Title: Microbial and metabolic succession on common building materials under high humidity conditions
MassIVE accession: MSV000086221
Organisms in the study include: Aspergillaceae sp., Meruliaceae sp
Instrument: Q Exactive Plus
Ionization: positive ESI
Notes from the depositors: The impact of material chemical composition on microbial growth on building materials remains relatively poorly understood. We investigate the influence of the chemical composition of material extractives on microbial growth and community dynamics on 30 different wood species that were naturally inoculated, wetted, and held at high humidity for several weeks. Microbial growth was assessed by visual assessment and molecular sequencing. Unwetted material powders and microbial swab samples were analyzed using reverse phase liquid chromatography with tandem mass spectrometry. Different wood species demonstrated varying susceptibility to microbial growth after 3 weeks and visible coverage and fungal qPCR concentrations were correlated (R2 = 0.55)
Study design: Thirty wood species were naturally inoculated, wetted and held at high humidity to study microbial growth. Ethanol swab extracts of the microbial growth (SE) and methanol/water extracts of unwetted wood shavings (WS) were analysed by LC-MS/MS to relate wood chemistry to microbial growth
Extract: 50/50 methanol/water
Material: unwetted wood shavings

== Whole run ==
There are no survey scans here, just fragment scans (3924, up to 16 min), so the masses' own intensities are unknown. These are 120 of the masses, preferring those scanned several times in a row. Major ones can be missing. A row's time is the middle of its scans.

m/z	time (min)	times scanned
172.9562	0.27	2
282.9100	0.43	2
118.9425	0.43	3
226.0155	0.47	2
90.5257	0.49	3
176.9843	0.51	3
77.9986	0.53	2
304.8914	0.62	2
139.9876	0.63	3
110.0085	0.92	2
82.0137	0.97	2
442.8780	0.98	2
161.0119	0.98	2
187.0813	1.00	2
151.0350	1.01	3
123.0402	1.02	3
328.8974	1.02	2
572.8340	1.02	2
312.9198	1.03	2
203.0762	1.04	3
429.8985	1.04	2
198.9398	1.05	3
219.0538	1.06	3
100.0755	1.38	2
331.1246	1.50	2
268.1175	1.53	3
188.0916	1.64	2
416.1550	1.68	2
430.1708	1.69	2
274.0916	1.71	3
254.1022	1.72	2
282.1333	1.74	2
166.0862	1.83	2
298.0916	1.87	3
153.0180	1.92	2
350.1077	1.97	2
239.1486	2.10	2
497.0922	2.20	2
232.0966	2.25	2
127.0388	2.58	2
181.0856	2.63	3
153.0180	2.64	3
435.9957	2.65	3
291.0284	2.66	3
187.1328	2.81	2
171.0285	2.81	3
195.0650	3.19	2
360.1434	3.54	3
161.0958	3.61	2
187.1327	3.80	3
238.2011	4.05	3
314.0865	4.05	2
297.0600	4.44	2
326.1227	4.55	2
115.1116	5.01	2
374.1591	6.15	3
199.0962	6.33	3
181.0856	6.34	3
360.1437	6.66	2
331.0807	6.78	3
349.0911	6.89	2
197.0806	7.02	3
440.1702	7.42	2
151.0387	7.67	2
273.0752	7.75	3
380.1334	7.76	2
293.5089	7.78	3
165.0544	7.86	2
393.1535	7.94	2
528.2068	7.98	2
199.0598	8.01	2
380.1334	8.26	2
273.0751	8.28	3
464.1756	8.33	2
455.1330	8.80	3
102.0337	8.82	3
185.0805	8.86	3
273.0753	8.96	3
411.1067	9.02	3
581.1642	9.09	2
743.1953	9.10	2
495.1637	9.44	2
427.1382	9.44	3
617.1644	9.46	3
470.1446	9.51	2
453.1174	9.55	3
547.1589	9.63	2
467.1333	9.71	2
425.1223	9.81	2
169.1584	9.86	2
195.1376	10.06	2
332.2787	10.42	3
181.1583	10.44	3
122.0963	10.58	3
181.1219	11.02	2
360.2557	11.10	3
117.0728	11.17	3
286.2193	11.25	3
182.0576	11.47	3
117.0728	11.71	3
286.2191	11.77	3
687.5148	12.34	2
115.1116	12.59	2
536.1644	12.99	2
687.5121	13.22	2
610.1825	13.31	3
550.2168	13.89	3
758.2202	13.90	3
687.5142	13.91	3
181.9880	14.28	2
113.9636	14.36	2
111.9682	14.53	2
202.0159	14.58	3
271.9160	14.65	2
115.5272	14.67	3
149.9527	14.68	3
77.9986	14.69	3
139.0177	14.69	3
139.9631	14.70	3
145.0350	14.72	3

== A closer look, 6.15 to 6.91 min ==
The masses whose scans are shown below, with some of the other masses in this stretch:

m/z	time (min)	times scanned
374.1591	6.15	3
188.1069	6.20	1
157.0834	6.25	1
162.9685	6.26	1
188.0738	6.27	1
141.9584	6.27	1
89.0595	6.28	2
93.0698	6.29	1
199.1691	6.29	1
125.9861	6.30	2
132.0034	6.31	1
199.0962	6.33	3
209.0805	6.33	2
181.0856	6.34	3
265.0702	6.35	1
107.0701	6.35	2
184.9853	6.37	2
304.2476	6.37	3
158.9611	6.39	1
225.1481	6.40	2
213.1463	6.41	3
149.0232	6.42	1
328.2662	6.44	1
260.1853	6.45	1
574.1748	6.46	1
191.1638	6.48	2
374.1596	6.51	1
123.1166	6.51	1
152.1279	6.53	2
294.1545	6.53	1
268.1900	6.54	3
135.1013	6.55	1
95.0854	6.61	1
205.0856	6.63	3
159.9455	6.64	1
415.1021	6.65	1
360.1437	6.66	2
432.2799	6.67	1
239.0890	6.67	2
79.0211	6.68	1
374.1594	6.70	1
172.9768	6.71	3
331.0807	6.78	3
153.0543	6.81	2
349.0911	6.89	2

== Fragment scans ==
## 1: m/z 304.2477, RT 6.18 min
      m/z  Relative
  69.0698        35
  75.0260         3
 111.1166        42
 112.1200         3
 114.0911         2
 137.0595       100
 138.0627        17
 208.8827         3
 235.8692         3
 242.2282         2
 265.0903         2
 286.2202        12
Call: [M+NH4]+ of C16H30O4, probably 2,2,4-Trimethyl-1,3-pentadienol diisobutyrate, CC(C)C(=O)OCC(C)(C)C(OC(=O)C(C)C)C(C)C.
Annotated peaks:
- m/z 137.0595 C8H9O2+
- m/z 111.1166 C8H15+
- m/z 69.0698 C5H9+
Structure candidates for C16H30O4 [M+NH4]+, most likely first:
- 2,2,4-Trimethyl-1,3-pentadienol diisobutyrate, CC(C)C(=O)OCC(C)(C)C(OC(=O)C(C)C)C(C)C (0.86)
- other (0.14)

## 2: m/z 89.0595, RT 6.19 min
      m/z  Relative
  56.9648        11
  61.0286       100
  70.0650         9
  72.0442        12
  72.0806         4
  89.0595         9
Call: [M+H]+ of C4H8O2, probably Ethyl acetate, CCOC(C)=O.
Annotated peaks:
- m/z 89.0595 C4H9O2+ precursor
- m/z 61.0286 C2H5O2+
Structure candidates for C4H8O2 [M+H]+, most likely first:
- Ethyl acetate, CCOC(C)=O (0.72)
- other (0.28)

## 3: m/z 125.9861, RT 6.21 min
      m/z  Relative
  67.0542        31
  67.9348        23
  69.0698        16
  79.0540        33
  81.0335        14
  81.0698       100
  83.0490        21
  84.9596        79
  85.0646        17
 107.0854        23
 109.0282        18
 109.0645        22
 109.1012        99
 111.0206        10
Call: Not annotated.

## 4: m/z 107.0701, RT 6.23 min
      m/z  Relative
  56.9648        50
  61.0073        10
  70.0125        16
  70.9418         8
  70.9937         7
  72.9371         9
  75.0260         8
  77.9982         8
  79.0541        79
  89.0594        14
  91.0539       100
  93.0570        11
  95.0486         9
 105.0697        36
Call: Composition C4H11O3+; not identified further. Some main peaks are unassigned, so the spectrum may be mixed.

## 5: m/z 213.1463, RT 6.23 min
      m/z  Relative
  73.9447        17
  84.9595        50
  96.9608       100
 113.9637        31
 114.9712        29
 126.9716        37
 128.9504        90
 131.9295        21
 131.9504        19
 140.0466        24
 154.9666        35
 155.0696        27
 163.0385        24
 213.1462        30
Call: Best ion formula, uncertain: C10H22NaO3+. This ion alone may not settle the call. Some main peaks are unassigned, so the spectrum may be mixed.

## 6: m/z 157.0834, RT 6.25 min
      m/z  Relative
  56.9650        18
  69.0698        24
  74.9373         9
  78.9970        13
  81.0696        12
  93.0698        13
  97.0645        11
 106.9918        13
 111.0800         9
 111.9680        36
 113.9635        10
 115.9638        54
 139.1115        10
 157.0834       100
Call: Best ion formula, uncertain: C6H14NaO3+. This ion alone may not settle the call. Some main peaks are unassigned, so the spectrum may be mixed.

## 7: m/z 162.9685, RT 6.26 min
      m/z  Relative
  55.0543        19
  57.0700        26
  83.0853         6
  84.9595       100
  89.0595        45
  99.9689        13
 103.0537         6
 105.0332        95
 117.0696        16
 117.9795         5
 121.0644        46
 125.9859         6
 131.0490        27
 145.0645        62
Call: Not annotated.

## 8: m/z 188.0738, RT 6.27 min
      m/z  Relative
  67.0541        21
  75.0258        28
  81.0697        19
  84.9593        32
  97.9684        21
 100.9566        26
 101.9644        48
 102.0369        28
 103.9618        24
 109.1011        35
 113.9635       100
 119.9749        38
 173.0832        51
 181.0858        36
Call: Small ions: 109.1011 C8H13+, 81.0697 C6H9+, 67.0541 C5H7+.

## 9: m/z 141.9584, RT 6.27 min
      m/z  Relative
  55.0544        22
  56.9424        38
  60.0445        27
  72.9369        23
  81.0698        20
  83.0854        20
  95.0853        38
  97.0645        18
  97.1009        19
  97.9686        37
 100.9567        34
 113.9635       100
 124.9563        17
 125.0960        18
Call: Likely iron adduct ion: FeC3H4NO2+.

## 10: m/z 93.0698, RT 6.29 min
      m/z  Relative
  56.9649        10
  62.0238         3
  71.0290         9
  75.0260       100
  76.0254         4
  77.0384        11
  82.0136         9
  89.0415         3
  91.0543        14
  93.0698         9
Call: Composition C7H9+; not identified further. Some main peaks are unassigned, so the spectrum may be mixed.

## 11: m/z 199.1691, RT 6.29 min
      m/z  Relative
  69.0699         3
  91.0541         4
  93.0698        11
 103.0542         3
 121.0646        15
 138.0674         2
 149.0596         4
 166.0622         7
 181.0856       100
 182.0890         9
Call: Best ion formula, uncertain: C12H23O2+. A better scan would help confirm this. Some main peaks are unassigned, so the spectrum may be mixed.

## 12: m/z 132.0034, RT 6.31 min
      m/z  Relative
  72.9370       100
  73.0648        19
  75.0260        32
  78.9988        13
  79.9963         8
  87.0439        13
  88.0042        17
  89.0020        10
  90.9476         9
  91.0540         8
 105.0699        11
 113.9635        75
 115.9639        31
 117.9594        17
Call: Unassigned.

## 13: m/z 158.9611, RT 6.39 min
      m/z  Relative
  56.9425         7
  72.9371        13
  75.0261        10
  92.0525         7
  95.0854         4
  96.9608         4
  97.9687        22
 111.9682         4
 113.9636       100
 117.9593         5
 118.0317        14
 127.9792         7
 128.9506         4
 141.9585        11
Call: Reads as inorganic or metal-containing ion.

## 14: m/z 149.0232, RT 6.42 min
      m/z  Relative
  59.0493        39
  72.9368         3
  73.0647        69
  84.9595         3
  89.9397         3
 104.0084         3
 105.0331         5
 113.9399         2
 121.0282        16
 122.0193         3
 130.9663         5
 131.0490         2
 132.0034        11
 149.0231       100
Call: Best ion formula, uncertain: C8H5O3+. Possibly formed in the source.

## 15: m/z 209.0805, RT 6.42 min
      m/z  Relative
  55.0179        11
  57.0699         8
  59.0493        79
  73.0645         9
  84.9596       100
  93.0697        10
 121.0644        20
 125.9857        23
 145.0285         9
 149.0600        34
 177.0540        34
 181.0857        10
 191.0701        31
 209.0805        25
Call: Composition C11H13O4+; not identified further.
Annotated peaks:
- m/z 209.0805 C11H13O4+ precursor
- m/z 191.0701 C11H11O3+
- m/z 181.0857 C10H13O3+
- m/z 177.0540 C10H9O3+
- m/z 149.0600 C9H9O2+
- m/z 145.0285 C9H5O2+
- m/z 121.0644 C8H9O+
- m/z 93.0697 C7H9+
- m/z 73.0645 C4H9O+
- m/z 59.0493 C3H7O+
- m/z 57.0699 C4H9+
- m/z 55.0179 C3H3O+
Structure candidates for C11H12O4 [M+H]+, most likely first:
- Sinapaldehyde, COc1cc(C=CC=O)cc(OC)c1O (0.19)
- Methyl ferulate, COC(=O)C=Cc1ccc(O)c(OC)c1 (0.06)
- other (0.75)

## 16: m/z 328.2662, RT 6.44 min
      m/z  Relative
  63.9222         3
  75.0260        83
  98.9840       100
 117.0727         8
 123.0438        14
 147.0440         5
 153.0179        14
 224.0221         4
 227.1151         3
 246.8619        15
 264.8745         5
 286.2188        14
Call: Losses from the precursor: C3H6 to 286.2188. Small ions: 123.0438 C7H7O2+.

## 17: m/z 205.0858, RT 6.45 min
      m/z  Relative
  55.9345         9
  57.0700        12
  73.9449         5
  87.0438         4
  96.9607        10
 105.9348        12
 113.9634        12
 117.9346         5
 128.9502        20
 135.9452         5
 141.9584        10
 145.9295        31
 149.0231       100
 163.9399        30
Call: [M+H-H2O]+ of C12H14O4; best candidate, uncertain: Monobutyl phthalate, CCCCOC(=O)c1ccccc1C(=O)O. Class: Benzene and substituted derivatives.
Annotated peaks:
- m/z 149.0231 C8H5O3+
- m/z 87.0438 C4H7O2+
- m/z 57.0700 C4H9+
Structure candidates for C12H14O4 [M+H-H2O]+, most likely first:
- Monobutyl phthalate, CCCCOC(=O)c1ccccc1C(=O)O (0.60)
- other (0.40)

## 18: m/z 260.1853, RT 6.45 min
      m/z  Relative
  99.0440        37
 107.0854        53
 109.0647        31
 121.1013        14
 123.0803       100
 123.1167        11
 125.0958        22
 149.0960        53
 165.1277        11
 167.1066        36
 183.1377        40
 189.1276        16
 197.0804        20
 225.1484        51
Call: Likely formula C13H22O4 ([M+NH4]+, ion C13H26NO4+).
Annotated peaks:
- m/z 225.1484 C13H21O3+
- m/z 189.1276 C13H17O+
- m/z 183.1377 C11H19O2+
- m/z 167.1066 C10H15O2+
- m/z 165.1277 C11H17O+
- m/z 149.0960 C10H13O+
- m/z 125.0958 C8H13O+
- m/z 123.1167 C9H15+
- m/z 123.0803 C8H11O+
- m/z 121.1013 C9H13+
- m/z 109.0647 C7H9O+
- m/z 107.0854 C8H11+
- m/z 99.0440 C5H7O2+

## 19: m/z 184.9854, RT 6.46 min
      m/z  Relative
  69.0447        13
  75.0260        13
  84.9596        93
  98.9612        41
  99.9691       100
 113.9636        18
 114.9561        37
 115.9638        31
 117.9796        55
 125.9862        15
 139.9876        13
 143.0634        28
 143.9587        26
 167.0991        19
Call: Reads as inorganic or metal-containing ion.

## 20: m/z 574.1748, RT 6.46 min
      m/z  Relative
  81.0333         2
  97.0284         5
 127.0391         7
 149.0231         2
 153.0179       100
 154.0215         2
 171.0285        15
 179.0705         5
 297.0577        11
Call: Best ion formula, uncertain: C24H32NO15+.
Annotated peaks:
- m/z 179.0705 C10H11O3+
- m/z 171.0285 C7H7O5+
- m/z 153.0179 C7H5O4+
- m/z 127.0391 C6H7O3+
- m/z 97.0284 C5H5O2+

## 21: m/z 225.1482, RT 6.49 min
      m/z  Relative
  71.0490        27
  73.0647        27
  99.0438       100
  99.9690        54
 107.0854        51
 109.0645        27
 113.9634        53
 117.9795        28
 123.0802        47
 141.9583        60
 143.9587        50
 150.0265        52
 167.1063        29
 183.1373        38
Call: Comes out with scan 18, and together they fit one molecule, C13H22O4, as [M+NH4]+ there and [M+H-H2O]+ here. So this ion is probably C13H21O3+.
Annotated peaks:
- m/z 183.1373 C11H19O2+
- m/z 167.1063 C10H15O2+
- m/z 123.0802 C8H11O+
- m/z 109.0645 C7H9O+
- m/z 107.0854 C8H11+
- m/z 99.0438 C5H7O2+
- m/z 73.0647 C4H9O+
- m/z 71.0490 C4H7O+

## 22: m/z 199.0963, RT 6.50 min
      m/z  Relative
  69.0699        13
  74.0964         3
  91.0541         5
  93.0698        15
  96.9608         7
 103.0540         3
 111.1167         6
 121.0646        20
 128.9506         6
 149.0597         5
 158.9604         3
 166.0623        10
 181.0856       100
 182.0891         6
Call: Likely formula C10H14O4 ([M+H]+, ion C10H15O4+).
Annotated peaks:
- m/z 181.0856 C10H13O3+
- m/z 149.0597 C9H9O2+
- m/z 121.0646 C8H9O+
- m/z 111.1167 C8H15+
- m/z 93.0698 C7H9+
- m/z 91.0541 C7H7+
- m/z 69.0699 C5H9+

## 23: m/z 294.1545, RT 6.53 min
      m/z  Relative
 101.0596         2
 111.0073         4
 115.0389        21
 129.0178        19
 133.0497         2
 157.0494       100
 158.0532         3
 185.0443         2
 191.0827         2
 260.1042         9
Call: [M+NH4]+ of C12H20O7, probably Triethyl citrate, CCOC(=O)CC(O)(CC(=O)OCC)C(=O)OCC.
Annotated peaks:
- m/z 157.0494 C7H9O4+
- m/z 129.0178 C5H5O4+
- m/z 115.0389 C5H7O3+
Structure candidates for C12H20O7 [M+NH4]+, most likely first:
- Triethyl citrate, CCOC(=O)CC(O)(CC(=O)OCC)C(=O)OCC (0.87)
- other (0.13)

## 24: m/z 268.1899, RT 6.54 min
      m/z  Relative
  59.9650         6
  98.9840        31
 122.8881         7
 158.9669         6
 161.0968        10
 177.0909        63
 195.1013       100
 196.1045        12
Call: Composition C15H26NO3+; not identified further. Some main peaks are unassigned, so the spectrum may be mixed.

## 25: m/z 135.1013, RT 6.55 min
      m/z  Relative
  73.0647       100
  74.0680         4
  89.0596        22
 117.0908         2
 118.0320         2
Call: [M+H]+ of C6H14O3, probably 2-(2-Ethoxyethoxy)ethanol, CCOCCOCCO. Class: Organooxygen compounds.
Annotated peaks:
- m/z 89.0596 C4H9O2+
- m/z 73.0647 C4H9O+ (*CCOCC)
Structure candidates for C6H14O3 [M+H]+, most likely first:
- 2-(2-Ethoxyethoxy)ethanol, CCOCCOCCO (0.80)
- other (0.20)

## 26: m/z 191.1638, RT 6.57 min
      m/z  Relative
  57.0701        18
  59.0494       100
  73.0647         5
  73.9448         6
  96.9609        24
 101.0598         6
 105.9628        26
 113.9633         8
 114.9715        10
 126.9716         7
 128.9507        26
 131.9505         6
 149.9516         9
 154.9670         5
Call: Likely formula C10H22O3 ([M+H]+, ion C10H23O3+). Class: Organooxygen compounds.
Annotated peaks:
- m/z 101.0598 C5H9O2+
- m/z 73.0647 C4H9O+
- m/z 59.0494 C3H7O+
- m/z 57.0701 C4H9+
Structure candidates for C10H22O3 [M+H]+, most likely first:
- 1-(1-butoxypropan-2-yloxy)propan-2-ol, CCCCOCC(C)OCC(C)O (0.18)
- 2-(2-butoxypropoxy)propan-1-ol, CCCCOC(C)COC(C)CO (0.05)
- other (0.77)

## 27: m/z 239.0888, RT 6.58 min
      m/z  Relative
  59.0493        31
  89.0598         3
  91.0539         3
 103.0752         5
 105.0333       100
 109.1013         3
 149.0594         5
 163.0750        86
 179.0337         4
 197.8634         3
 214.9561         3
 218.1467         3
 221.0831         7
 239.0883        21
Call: [M+Na]+ of C10H16O5; best candidate, uncertain: Lactone G (AA-DEG), O=C1CCCCC(=O)OCCOCCO1. This ion alone may not settle the call.
Annotated peaks:
- m/z 239.0883 C10H16NaO5+ precursor
- m/z 163.0750 C10H11O2+
- m/z 149.0594 C9H9O2+
- m/z 105.0333 C7H5O+
- m/z 103.0752 C5H11O2+
- m/z 59.0493 C3H7O+

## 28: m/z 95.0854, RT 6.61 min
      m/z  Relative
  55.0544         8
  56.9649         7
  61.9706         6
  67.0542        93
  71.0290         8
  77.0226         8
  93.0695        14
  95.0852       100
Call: Composition C7H11+; not identified further. Possibly formed in the source.
Annotated peaks:
- m/z 95.0852 C7H11+ precursor
- m/z 67.0542 C5H7+
- m/z 55.0544 C4H7+

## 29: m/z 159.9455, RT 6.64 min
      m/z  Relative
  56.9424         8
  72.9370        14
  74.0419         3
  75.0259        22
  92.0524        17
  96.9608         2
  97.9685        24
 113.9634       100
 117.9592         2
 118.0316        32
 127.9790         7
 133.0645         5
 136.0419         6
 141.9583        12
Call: Reads as inorganic or metal-containing ion.

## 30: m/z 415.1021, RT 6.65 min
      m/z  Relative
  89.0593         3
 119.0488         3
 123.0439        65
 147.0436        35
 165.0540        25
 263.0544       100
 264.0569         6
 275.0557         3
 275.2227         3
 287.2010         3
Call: Likely formula C21H18O9 ([M+H]+, ion C21H19O9+).
Annotated peaks:
- m/z 263.0544 C13H11O6+
- m/z 165.0540 C9H9O3+
- m/z 147.0436 C9H7O2+
- m/z 123.0439 C7H7O2+
Structure candidates for C21H18O9 [M+H]+, most likely first:
- Prodelphinidin B6, Oc1cc(O)c(C2c3c(O)cc(O)cc3OC(c3ccc(O)c(O)c3)C2O)c(O)c1 (0.42)
- Oc1cc(O)c(C2c3ccc(O)c(O)c3OC(c3ccc(O)c(O)c3)C2O)c(O)c1 (0.08)
- Oc1cc(O)c2c(c1)OC(c1ccc(O)c(O)c1)C(O)C2c1cc(O)c(O)c(O)c1 (0.07)
- Oc1cc(O)cc(OC2c3c(O)cc(O)cc3OC(c3ccc(O)c(O)c3)C2O)c1 (0.04)
- other (0.39)

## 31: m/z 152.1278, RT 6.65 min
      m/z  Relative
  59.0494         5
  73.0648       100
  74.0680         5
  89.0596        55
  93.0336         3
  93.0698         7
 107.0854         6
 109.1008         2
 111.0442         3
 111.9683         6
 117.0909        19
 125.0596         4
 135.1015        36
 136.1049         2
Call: [M+NH4]+ of C6H14O3; best candidate, uncertain: 2-(2-Ethoxyethoxy)ethanol, CCOCCOCCO.
Annotated peaks:
- m/z 135.1015 C6H15O3+
- m/z 117.0909 C6H13O2+
- m/z 89.0596 C4H9O2+
- m/z 73.0648 C4H9O+
- m/z 59.0494 C3H7O+
Structure candidates for C6H14O3 [M+NH4]+, most likely first:
- 2-(2-Ethoxyethoxy)ethanol, CCOCCOCCO (0.54)
- other (0.46)

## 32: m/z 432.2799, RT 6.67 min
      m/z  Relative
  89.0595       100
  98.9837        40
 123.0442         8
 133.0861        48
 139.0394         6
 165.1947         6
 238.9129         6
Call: [M+NH4]+ of C18H38O10, probably Nonaethylene glycol, OCCOCCOCCOCCOCCOCCOCCOCCOCCO. Class: Organooxygen compounds.
Annotated peaks:
- m/z 139.0394 C7H7O3+
- m/z 133.0861 C6H13O3+ (*CCOCCOCCO)
- m/z 123.0442 C7H7O2+
- m/z 89.0595 C4H9O2+ (*CCOCCO)
Structure candidates for C18H38O10 [M+NH4]+, most likely first:
- Nonaethylene glycol, OCCOCCOCCOCCOCCOCCOCCOCCOCCO (0.87)
- other (0.13)

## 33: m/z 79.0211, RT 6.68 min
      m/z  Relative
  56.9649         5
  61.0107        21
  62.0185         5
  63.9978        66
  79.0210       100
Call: Best structure, with high confidence: Dimethyl sulfoxide, C[S+](C)[O-] (C2H6OS, [M+H]+).
Annotated peaks:
- m/z 79.0210 C2H7OS+ precursor
- m/z 61.0107 C2H5S+
Structure candidates for C2H6OS [M+H]+, most likely first:
- Dimethyl sulfoxide, C[S+](C)[O-] (0.90)
- other (0.10)

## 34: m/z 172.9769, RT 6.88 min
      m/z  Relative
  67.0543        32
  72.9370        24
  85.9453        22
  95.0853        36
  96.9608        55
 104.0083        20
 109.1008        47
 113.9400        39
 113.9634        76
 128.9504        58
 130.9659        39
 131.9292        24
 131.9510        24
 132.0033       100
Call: Reads as inorganic or metal-containing ion.

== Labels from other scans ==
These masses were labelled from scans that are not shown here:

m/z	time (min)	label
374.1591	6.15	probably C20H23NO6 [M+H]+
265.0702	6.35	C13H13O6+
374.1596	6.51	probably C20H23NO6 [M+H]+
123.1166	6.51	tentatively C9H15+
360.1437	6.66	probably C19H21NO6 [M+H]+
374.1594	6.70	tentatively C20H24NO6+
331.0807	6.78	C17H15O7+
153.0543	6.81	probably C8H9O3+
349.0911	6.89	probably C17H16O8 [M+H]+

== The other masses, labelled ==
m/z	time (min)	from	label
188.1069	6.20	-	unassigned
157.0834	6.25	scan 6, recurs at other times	tentatively C6H14NaO3+ (the spectrum may be mixed) (perhaps background, or a peak's tail)
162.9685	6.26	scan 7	unassigned
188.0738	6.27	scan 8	unassigned
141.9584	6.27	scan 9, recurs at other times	probably an iron adduct ion (perhaps background, or a peak's tail)
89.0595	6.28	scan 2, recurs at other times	likely Ethyl acetate, C4H8O2 [M+H]+, usually a lab contaminant (perhaps background, or a peak's tail)
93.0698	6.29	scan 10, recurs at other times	probably C7H9+ (the spectrum may be mixed) (perhaps background, or a peak's tail)
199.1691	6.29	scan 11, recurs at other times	tentatively C12H23O2+ (the spectrum may be mixed) (perhaps background, or a peak's tail)
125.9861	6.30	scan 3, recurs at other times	unassigned (perhaps background, or a peak's tail)
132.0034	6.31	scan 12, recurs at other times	unassigned (perhaps background, or a peak's tail)
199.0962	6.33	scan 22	probably C10H14O4 [M+H]+
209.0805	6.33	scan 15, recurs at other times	C11H13O4+ (perhaps background, or a peak's tail)
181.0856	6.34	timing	probably [M+H-H2O]+ of the molecule that gives 199.0962 (C10H14O4)
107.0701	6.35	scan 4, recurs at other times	probably C4H11O3+ (the spectrum may be mixed) (perhaps background, or a peak's tail)
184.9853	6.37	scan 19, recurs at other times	probably an inorganic or metal-containing ion (perhaps background, or a peak's tail)
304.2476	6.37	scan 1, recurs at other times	likely 2,2,4-Trimethyl-1,3-pentadienol diisobutyrate, C16H30O4 [M+NH4]+, usually a lab contaminant (perhaps background, or a peak's tail)
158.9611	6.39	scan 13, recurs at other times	probably an inorganic or metal-containing ion (perhaps background, or a peak's tail)
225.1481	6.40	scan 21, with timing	probably [M+H-H2O]+ of the molecule that gives 260.1853 (C13H22O4)
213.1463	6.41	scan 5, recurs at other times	tentatively C10H22NaO3+ (the spectrum may be mixed) (perhaps background, or a peak's tail)
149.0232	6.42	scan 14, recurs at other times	tentatively C8H5O3+ (perhaps background, or a peak's tail)
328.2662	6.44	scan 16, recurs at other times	unassigned (perhaps background, or a peak's tail)
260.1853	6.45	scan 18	probably C13H22O4 [M+NH4]+
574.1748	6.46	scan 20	tentatively C24H32NO15+
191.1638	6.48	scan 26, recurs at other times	probably C10H22O3 [M+H]+ (perhaps background, or a peak's tail)
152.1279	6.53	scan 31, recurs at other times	tentatively 2-(2-Ethoxyethoxy)ethanol, C6H14O3 [M+NH4]+, usually a lab contaminant (perhaps background, or a peak's tail)
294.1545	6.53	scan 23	likely Triethyl citrate, C12H20O7 [M+NH4]+, usually a lab contaminant
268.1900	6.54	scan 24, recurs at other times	probably C15H26NO3+ (the spectrum may be mixed) (perhaps background, or a peak's tail)
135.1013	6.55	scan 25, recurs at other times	likely 2-(2-Ethoxyethoxy)ethanol, C6H14O3 [M+H]+, usually a lab contaminant (perhaps background, or a peak's tail)
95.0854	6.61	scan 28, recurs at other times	C7H11+ (perhaps background, or a peak's tail)
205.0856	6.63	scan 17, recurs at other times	tentatively Monobutyl phthalate, C12H14O4 [M+H-H2O]+, usually a lab contaminant (perhaps background, or a peak's tail)
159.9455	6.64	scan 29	probably an inorganic or metal-containing ion
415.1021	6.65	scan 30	probably C21H18O9 [M+H]+
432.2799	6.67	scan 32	likely Nonaethylene glycol, C18H38O10 [M+NH4]+, usually a lab contaminant
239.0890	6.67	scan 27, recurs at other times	tentatively Lactone G (AA-DEG), C10H16O5 [M+Na]+, usually a lab contaminant (perhaps background, or a peak's tail)
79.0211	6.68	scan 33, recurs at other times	Dimethyl sulfoxide, C2H6OS [M+H]+, usually a lab contaminant (perhaps background, or a peak's tail)
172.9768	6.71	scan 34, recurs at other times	probably an inorganic or metal-containing ion (perhaps background, or a peak's tail)

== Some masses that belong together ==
- At 6.33 min, 2 masses probably come from one molecule, C10H14O4: 199.0962 [M+H]+ and 181.0856 [M+H-H2O]+.
- At 6.45 min, 2 masses probably come from one molecule, C13H22O4: 260.1853 [M+NH4]+ and 225.1481 [M+H-H2O]+.